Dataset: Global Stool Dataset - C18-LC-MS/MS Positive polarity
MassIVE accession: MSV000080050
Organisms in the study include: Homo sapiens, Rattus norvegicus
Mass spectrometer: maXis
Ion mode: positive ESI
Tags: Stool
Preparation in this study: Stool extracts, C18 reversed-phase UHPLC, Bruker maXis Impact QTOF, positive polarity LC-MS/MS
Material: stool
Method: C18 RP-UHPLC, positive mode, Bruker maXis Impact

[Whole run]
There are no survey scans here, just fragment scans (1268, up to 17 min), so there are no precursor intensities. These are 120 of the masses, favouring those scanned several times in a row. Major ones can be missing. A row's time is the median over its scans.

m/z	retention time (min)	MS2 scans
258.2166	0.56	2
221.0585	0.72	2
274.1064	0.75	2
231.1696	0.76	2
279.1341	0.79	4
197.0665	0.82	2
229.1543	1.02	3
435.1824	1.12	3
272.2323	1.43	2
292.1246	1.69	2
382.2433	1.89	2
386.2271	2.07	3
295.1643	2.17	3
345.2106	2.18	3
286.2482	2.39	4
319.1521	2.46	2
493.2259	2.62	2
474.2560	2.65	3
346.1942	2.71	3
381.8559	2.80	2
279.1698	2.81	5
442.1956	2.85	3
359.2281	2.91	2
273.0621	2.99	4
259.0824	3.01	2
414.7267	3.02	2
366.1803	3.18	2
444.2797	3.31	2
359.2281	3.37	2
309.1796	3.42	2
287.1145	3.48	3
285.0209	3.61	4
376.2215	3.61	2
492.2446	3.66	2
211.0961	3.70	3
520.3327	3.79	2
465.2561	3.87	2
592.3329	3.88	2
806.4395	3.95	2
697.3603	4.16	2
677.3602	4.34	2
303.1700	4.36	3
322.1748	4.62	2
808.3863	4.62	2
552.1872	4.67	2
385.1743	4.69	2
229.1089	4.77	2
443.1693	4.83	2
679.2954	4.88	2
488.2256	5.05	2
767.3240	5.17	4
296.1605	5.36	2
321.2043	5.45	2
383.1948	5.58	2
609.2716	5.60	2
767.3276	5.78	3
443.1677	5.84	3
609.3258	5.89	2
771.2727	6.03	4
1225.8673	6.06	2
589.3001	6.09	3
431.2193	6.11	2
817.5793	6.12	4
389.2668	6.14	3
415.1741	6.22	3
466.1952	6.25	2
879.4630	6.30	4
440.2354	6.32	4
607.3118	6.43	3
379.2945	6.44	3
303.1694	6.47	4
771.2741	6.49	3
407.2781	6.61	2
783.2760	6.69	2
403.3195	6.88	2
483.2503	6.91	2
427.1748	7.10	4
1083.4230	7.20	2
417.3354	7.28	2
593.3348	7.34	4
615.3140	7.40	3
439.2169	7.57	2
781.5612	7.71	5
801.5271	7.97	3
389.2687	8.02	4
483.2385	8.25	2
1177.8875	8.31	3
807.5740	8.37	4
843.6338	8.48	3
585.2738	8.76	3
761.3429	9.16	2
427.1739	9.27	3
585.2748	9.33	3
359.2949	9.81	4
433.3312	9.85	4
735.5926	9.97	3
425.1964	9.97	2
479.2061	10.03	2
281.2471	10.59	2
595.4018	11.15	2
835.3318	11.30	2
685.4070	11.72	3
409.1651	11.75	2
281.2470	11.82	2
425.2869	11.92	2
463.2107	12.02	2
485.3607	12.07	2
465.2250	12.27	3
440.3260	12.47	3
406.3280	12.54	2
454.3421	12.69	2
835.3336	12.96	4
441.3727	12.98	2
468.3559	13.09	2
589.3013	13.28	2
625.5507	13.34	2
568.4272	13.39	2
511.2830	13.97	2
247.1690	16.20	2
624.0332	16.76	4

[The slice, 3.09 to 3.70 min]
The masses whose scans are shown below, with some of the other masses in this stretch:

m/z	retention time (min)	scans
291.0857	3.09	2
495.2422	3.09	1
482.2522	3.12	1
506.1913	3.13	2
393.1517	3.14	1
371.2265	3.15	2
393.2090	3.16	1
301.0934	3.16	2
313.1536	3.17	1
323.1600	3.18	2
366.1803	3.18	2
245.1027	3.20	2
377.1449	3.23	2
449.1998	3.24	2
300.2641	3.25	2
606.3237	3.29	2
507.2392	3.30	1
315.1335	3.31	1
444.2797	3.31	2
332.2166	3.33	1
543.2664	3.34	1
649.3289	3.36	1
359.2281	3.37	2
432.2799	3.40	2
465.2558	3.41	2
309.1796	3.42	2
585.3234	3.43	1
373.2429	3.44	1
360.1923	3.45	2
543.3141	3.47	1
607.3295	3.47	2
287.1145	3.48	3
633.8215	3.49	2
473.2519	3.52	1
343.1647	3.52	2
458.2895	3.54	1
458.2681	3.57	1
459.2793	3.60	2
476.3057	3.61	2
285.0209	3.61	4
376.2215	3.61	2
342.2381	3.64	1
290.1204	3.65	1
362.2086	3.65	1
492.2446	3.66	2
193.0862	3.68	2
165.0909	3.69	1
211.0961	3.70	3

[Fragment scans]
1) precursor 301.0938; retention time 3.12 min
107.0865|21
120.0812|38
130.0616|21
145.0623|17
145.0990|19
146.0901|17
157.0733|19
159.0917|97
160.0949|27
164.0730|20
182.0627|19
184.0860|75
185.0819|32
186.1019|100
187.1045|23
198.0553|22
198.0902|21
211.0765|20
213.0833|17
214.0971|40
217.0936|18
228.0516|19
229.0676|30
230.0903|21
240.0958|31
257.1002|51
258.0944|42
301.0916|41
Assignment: Likely 2-(7,8-dimethyl-2,4-dioxobenzo[g]pteridin-10-yl)acetic acid, Cc1cc2nc3c(=O)[nH]c(=O)nc-3n(CC(=O)O)c2cc1C (C14H12N4O4, [M+H]+).
Chance of each structure for C14H12N4O4 [M+H]+:
2-(7,8-dimethyl-2,4-dioxobenzo[g]pteridin-10-yl)acetic acid, Cc1cc2nc3c(=O)[nH]c(=O)nc-3n(CC(=O)O)c2cc1C, p=70%
something else, p=30%
Fragment ions:
301.0916 C14H13N4O4+ (precursor)
257.1002 C13H13N4O2+
230.0903 C12H12N3O2+
228.0516 C12H8N2O3+•
214.0971 C12H12N3O+
198.0902 C13H12NO+
198.0553 C12H8NO2+
186.1019 C11H12N3+
185.0819 C10H9N4+
184.0860 C11H10N3+
159.0917 C10H11N2+
145.0623 C8H7N3+•
120.0812 C8H10N+

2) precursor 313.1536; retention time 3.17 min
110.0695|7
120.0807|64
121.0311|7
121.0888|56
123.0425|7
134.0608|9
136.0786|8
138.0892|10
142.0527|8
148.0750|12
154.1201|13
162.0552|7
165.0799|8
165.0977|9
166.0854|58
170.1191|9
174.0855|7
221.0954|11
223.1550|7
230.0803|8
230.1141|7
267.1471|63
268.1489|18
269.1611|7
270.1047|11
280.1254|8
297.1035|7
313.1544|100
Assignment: Ion C18H21N2O3+, likely [M+H]+ of C18H20N2O3; structure open.
Fragment ions:
313.1544 C18H21N2O3+ (precursor)
267.1471 C17H19N2O+
230.0803 C13H12NO3+
221.0954 C16H13O+
166.0854 C9H12NO2+
162.0552 C9H8NO2+
148.0750 C9H10NO+
142.0527 C9H6N2+•
123.0425 C7H7O2+
121.0888 C8H11N+•
120.0807 C8H10N+

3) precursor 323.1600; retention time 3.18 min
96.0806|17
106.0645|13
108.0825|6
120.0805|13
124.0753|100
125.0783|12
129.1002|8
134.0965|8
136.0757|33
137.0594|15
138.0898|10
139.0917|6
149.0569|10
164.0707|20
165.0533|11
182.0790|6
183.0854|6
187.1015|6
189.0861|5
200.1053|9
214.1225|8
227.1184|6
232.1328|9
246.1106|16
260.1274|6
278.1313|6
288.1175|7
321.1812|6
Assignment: Composition C16H23N2O5+; not identified further.
Fragment ions:
260.1274 C15H18NO3+
246.1106 C14H16NO3+
232.1328 C14H18NO2+
227.1184 C14H15N2O+
214.1225 C14H16NO+
200.1053 C13H14NO+
189.0861 C7H13N2O4+
182.0790 C9H12NO3+
165.0533 C9H9O3+
164.0707 C9H10NO2+
138.0898 C8H12NO+
137.0594 C8H9O2+
136.0757 C8H10NO+
134.0965 C9H12N+
124.0753 C7H10NO+
120.0805 C8H10N+
106.0645 C7H8N+
96.0806 C6H10N+

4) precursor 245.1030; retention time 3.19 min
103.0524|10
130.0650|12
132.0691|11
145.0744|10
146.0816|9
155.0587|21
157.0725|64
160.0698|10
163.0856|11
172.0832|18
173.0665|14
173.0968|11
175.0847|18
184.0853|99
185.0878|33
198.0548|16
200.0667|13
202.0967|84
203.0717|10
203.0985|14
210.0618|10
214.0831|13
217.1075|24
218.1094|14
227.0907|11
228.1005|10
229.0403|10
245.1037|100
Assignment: Best ion formula, uncertain: C12H13N4O2+.
Chance of each structure for C12H12N4O2 [M+H]+:
(5-amino-4-phenylpyrimidin-2-yl)methyl carbamate, NC(=O)OCc1ncc(N)c(-c2ccccc2)n1, p=8%
N-carbamoyl-2-(4-iminoquinolin-1-yl)acetamide, N=c1ccn(CC(=O)NC(N)=O)c2ccccc12, p=6%
something else, p=86%
Fragment ions:
245.1037 C12H13N4O2+ (precursor)
227.0907 C12H11N4O+
217.1075 C11H13N4O+
214.0831 C11H10N4O+•
202.0967 C11H12N3O+
184.0853 C11H10N3+
175.0847 C10H11N2O+
163.0856 C9H11N2O+
155.0587 C10H7N2+
145.0744 C9H9N2+
130.0650 C9H8N+

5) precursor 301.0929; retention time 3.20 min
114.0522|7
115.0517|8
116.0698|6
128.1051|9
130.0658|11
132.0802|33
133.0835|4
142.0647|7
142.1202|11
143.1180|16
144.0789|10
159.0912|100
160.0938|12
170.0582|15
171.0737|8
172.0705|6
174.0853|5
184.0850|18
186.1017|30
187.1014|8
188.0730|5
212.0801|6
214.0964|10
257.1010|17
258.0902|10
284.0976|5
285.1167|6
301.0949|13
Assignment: Likely 2-(7,8-dimethyl-2,4-dioxobenzo[g]pteridin-10-yl)acetic acid, Cc1cc2nc3c(=O)[nH]c(=O)nc-3n(CC(=O)O)c2cc1C (C14H12N4O4, [M+H]+).
Chance of each structure for C14H12N4O4 [M+H]+:
2-(7,8-dimethyl-2,4-dioxobenzo[g]pteridin-10-yl)acetic acid, Cc1cc2nc3c(=O)[nH]c(=O)nc-3n(CC(=O)O)c2cc1C, p=70%
something else, p=30%
Fragment ions:
301.0949 C14H13N4O4+ (precursor)
257.1010 C13H13N4O2+
214.0964 C12H12N3O+
212.0801 C12H10N3O+
186.1017 C11H12N3+
184.0850 C11H10N3+
159.0912 C10H11N2+
142.0647 C10H8N+
132.0802 C9H10N+

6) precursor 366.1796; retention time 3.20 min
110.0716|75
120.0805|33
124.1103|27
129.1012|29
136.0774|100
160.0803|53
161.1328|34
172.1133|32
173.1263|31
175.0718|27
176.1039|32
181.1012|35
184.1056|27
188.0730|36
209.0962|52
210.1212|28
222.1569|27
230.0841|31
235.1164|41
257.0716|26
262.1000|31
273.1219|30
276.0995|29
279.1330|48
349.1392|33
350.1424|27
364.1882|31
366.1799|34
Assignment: Low-mass fragments fit 161.1328 C12H17+, 120.0805 C8H10N+. Often a marker: 120.0805 (phenylalanine immonium); isomers are possible.

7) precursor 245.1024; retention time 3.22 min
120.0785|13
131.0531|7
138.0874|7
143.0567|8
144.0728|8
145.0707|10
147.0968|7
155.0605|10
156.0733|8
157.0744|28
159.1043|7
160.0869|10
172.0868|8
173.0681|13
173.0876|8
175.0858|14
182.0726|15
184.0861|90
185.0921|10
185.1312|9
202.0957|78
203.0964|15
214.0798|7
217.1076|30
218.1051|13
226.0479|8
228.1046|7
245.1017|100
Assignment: Precursor loses CO to 217.1076, HNCO to 202.0957. Tentative formulas, best first: C12H13N4O2+, score 0.34.

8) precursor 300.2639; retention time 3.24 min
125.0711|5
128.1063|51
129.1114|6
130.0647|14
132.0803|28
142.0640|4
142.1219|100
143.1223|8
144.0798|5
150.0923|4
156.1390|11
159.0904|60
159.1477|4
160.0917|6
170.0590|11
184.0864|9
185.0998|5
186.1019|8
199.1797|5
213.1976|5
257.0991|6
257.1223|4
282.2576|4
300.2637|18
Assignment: Tentative formulas, best first: C16H34N3O2+, score 0.79. If right, neutral C16H33N3O2, [M+H]+. Under C16H34N3O2+: fragments: 199.1797 C11H23N2O+, 159.1477 C8H19N2O+, 144.0798 C10H10N+, 142.1219 C8H16NO+, 132.0803 C9H10N+, 130.0647 C9H8N+, 128.1063 C7H14NO+, 125.0711 C6H9N2O+.

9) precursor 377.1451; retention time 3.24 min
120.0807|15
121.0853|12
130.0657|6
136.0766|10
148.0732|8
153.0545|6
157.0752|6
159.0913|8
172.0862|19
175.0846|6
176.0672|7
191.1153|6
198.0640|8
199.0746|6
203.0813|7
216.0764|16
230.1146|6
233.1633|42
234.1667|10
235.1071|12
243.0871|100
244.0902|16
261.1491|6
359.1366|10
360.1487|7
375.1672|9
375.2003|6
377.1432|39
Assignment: [M+H]+ of C17H20N4O6; best candidate, uncertain: Riboflavin, Cc1cc2nc3c(=O)[nH]c(=O)nc-3n(CC(O)C(O)C(O)CO)c2cc1C. Class: Pteridines and derivatives.
Chance of each structure for C17H20N4O6 [M+H]+:
Riboflavin, Cc1cc2nc3c(=O)[nH]c(=O)nc-3n(CC(O)C(O)C(O)CO)c2cc1C, p=66%
Cc1cc2nc3[nH]c(=O)n(CC(O)C(O)C(O)CO)c(=O)c3nc2cc1C, p=6%
Cc1cc2nc(-c3nnco3)c(=O)n(CC(O)C(O)C(O)CO)c2cc1C, p=5%
Cc1cc2nc3c(=O)[nH]c(=O)[nH]c3nc2cc1CCC(O)C(O)C(O)CO, p=4%
something else, p=19%
Fragment ions:
377.1432 C17H21N4O6+ (precursor)
243.0871 C12H11N4O2+
235.1071 C12H15N2O3+
233.1633 C14H21N2O+
216.0764 C11H10N3O2+
203.0813 C11H11N2O2+
199.0746 C13H11O2+
198.0640 C11H8N3O+
175.0846 C10H11N2O+
172.0862 C10H10N3+
159.0913 C10H11N2+
157.0752 C10H9N2+
153.0545 C8H9O3+
130.0657 C9H8N+
121.0853 C5H13O3+
120.0807 C8H10N+

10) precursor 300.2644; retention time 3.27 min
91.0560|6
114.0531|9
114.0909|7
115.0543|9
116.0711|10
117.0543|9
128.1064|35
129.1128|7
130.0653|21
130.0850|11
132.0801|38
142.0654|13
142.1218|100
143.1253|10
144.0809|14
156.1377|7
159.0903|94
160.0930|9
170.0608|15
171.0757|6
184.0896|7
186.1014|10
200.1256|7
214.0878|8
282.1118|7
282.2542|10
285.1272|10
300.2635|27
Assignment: Tentative formulas, best first: C16H34N3O2+, score 0.84. If right, neutral C16H33N3O2, [M+H]+. Under C16H34N3O2+: assigned ions: 282.2542 C16H32N3O+, 156.1377 C9H18NO+, 144.0809 C10H10N+, 142.1218 C8H16NO+, 132.0801 C9H10N+, 130.0850 C6H12NO2+, 130.0653 C9H8N+, 128.1064 C7H14NO+, 116.0711 C5H10NO2+, 115.0543 C9H7+, 114.0909 C6H12NO+.

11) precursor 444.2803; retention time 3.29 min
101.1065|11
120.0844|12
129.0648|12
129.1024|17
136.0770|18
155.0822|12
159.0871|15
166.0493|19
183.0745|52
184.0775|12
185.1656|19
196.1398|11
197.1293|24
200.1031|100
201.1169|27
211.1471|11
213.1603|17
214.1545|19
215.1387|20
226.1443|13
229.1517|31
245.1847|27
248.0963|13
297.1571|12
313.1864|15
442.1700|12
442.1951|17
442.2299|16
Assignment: Low-mass fragments fit 129.1024 C6H13N2O+, 129.0648 C5H9N2O2+, 101.1065 C5H13N2+.

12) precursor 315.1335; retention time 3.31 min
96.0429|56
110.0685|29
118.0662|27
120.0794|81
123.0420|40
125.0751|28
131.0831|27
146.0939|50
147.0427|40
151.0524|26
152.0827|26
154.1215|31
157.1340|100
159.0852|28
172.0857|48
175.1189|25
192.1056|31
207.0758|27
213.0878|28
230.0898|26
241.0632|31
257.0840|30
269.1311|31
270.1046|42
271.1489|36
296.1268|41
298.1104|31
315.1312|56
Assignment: Ion C17H19N2O4+, likely [M+H]+ of C17H18N2O4; structure open.

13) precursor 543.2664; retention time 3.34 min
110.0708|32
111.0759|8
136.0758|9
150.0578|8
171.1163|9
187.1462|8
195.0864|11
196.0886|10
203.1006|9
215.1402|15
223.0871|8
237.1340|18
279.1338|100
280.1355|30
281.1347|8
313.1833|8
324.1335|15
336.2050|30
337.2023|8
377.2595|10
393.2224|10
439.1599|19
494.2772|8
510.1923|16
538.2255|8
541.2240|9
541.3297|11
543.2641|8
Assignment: Low-mass fragments fit 171.1163 C13H15+, 136.0758 C8H10NO+.

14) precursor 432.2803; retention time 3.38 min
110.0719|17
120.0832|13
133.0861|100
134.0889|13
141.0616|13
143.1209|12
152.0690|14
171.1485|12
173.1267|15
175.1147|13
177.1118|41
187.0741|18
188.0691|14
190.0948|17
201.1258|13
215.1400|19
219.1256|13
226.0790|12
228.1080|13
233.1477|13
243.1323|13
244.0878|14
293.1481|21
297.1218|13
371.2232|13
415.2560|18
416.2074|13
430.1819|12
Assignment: Composition C18H42NO10+; not identified further. A better scan would help confirm this.

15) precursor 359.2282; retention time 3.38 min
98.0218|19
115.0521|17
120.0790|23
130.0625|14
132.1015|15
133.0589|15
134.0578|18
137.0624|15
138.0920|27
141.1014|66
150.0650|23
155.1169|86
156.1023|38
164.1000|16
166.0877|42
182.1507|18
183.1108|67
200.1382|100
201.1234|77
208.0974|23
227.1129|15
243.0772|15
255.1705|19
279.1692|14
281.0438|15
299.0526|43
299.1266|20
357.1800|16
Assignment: Tentatively Asn-Ile-Leu, CCC(C)C(NC(=O)C(N)CC(N)=O)C(=O)NC(CC(C)C)C(=O)O or a related isomer (C16H30N4O5, [M+H]+). A better scan would help confirm this.
Fragment ions:
279.1692 C15H23N2O3+
255.1705 C13H23N2O3+
227.1129 C9H15N4O3+
201.1234 C9H17N2O3+
200.1382 C9H18N3O2+
183.1108 C9H15N2O2+
155.1169 C8H15N2O+
150.0650 C7H8N3O+
141.1014 C7H13N2O+
132.1015 C6H14NO2+
120.0790 C8H10N+

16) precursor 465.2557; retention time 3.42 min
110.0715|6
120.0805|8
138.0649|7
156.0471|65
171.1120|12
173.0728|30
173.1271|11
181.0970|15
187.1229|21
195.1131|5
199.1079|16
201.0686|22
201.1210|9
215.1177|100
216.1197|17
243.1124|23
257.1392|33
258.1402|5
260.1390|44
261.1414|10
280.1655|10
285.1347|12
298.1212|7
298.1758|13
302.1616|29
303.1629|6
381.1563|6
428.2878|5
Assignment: Low-mass fragments fit 138.0649 C6H8N3O+, 120.0805 C8H10N+.

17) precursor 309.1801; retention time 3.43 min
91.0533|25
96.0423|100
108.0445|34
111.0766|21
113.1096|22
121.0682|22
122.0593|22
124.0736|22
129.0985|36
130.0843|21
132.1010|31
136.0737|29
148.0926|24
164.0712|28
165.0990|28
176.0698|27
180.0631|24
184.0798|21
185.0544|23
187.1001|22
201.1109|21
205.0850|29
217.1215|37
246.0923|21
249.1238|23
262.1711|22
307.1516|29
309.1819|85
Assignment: Low-mass fragments fit 108.0445 C6H6NO+, 91.0533 C7H7+. Often a marker: 91.0533 (benzyl or tropylium); isomers are possible.

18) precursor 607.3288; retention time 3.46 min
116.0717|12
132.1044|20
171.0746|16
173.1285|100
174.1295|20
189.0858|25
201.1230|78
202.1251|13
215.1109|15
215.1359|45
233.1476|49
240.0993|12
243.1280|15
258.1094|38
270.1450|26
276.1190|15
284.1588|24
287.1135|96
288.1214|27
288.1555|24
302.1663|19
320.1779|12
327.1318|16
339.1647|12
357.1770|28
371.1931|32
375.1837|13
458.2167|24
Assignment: Ion C25H47N6O11+, likely [M+H]+ of C25H46N6O11; structure open.
Fragment ions:
371.1931 C16H27N4O6+
302.1663 C8H24N5O7+
287.1135 C14H15N4O3+
284.1588 C13H22N3O4+
243.1280 C6H19N4O6+
233.1476 C10H21N2O4+
201.1230 C9H17N2O3+
189.0858 C7H13N2O4+
173.1285 C8H17N2O2+
171.0746 C7H11N2O3+

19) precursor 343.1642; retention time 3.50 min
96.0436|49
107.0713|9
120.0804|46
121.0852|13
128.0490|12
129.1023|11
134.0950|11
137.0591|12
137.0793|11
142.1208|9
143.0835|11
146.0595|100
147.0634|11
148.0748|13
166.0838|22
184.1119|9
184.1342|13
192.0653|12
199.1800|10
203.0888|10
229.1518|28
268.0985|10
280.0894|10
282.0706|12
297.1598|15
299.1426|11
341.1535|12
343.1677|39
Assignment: Ion C19H23N2O4+, likely [M+H]+ of C19H22N2O4; structure open.
Fragment ions:
297.1598 C18H21N2O2+
192.0653 C10H10NO3+
184.1119 C13H14N+
148.0748 C9H10NO+
146.0595 C9H8NO+
142.1208 C8H16NO+
137.0793 C5H13O4+
137.0591 C8H9O2+
134.0950 C9H12N+
129.1023 C6H13N2O+
128.0490 C9H6N+
120.0804 C8H10N+
96.0436 C5H6NO+

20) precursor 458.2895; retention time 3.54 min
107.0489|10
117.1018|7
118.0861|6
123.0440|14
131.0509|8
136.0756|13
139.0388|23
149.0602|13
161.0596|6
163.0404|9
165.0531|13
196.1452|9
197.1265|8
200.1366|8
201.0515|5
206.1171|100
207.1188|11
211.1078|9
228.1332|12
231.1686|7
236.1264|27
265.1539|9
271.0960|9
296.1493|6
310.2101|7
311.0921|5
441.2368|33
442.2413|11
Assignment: Best ion formula, uncertain: C27H40NO5+.
Fragment ions:
296.1493 C15H22NO5+
271.0960 C16H15O4+
236.1264 C13H18NO3+
206.1171 C12H16NO2+
165.0531 C9H9O3+
161.0596 C10H9O2+
139.0388 C7H7O3+
136.0756 C8H10NO+
123.0440 C7H7O2+
118.0861 C5H12NO2+
107.0489 C7H7O+

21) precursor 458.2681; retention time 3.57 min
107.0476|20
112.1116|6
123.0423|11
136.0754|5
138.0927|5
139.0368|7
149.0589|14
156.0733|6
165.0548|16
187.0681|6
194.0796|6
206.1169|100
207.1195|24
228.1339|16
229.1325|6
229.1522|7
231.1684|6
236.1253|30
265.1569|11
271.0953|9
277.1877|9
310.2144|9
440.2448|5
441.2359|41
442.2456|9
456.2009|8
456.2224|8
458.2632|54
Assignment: Low-mass fragments fit 112.1116 C7H14N+.

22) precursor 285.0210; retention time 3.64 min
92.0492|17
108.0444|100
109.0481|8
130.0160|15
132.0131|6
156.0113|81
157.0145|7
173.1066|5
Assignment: Likely Sulfachloropyridazine, Nc1ccc(S(=O)(=O)Nc2ccc(Cl)nn2)cc1 (C10H9ClN4O2S, [M+H]+). Class: Benzene and substituted derivatives.
Chance of each structure for C10H9ClN4O2S [M+H]+:
Sulfachloropyridazine, Nc1ccc(S(=O)(=O)Nc2ccc(Cl)nn2)cc1, p=87%
Sulfaclozine, Nc1ccc(S(=O)(=O)Nc2cncc(Cl)n2)cc1, p=4%
something else, p=9%
Fragment ions:
156.0113 C6H6NO2S+
130.0160 C4H5ClN3+
108.0444 C6H6NO+
92.0492 C6H6N+

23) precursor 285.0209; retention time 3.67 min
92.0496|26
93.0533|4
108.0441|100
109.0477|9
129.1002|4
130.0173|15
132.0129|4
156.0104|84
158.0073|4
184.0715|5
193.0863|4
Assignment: Likely Sulfachloropyridazine, Nc1ccc(S(=O)(=O)Nc2ccc(Cl)nn2)cc1 (C10H9ClN4O2S, [M+H]+). Class: Benzene and substituted derivatives.
Chance of each structure for C10H9ClN4O2S [M+H]+:
Sulfachloropyridazine, Nc1ccc(S(=O)(=O)Nc2ccc(Cl)nn2)cc1, p=86%
Sulfaclozine, Nc1ccc(S(=O)(=O)Nc2cncc(Cl)n2)cc1, p=4%
something else, p=10%
Fragment ions:
156.0104 C6H6NO2S+
108.0441 C6H6NO+
92.0496 C6H6N+

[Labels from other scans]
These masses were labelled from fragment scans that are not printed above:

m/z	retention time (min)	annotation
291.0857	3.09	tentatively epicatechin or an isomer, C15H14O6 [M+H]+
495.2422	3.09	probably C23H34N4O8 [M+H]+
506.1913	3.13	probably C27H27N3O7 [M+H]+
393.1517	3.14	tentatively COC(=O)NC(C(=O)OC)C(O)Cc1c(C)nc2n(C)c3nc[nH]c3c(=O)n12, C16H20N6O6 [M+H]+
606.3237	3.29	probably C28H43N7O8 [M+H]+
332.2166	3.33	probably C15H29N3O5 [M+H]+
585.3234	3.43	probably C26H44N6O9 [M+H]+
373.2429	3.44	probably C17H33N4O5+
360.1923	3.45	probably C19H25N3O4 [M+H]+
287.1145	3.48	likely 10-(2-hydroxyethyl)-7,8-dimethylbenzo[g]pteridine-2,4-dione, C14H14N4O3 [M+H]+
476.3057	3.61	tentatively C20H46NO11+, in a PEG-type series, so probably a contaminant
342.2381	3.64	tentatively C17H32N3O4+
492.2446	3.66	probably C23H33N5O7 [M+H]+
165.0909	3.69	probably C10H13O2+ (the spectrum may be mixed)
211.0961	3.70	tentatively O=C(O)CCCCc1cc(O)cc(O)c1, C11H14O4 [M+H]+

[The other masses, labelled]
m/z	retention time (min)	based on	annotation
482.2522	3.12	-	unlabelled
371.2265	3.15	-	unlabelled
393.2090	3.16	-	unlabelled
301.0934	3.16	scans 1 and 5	likely 2-(7,8-dimethyl-2,4-dioxobenzo[g]pteridin-10-yl)acetic acid, C14H12N4O4 [M+H]+
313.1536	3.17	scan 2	probably C18H20N2O3 [M+H]+
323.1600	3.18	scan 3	C16H23N2O5+
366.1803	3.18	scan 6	unlabelled
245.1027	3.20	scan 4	tentatively C12H13N4O2+
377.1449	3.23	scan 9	tentatively Riboflavin, C17H20N4O6 [M+H]+
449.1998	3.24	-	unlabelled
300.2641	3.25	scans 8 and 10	unlabelled
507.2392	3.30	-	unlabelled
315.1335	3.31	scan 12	probably C17H18N2O4 [M+H]+
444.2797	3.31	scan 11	unlabelled
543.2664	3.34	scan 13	unlabelled
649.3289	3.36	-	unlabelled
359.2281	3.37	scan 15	tentatively Asn-Ile-Leu or an isomer, C16H30N4O5 [M+H]+
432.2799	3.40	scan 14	probably C18H42NO10+, in a PEG-type series, so probably a contaminant
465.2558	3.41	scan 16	unlabelled
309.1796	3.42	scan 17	unlabelled
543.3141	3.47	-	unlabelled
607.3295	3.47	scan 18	probably C25H46N6O11 [M+H]+
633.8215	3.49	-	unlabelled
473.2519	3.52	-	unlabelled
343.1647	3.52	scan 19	probably C19H22N2O4 [M+H]+
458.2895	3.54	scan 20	tentatively C27H40NO5+
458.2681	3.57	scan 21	unlabelled
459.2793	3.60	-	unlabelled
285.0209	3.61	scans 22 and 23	likely Sulfachloropyridazine, C10H9ClN4O2S [M+H]+, often an added standard
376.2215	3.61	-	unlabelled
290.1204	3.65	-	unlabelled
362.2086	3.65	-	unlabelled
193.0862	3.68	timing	probably [M+H-H2O]+ of the molecule that gives 211.0961 (tentatively O=C(O)CCCCc1cc(O)cc(O)c1)

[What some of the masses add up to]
- At 3.70 min, 2 masses probably come from one molecule, tentatively O=C(O)CCCCc1cc(O)cc(O)c1 (C11H14O4): 211.0961 [M+H]+ and 193.0862 [M+H-H2O]+.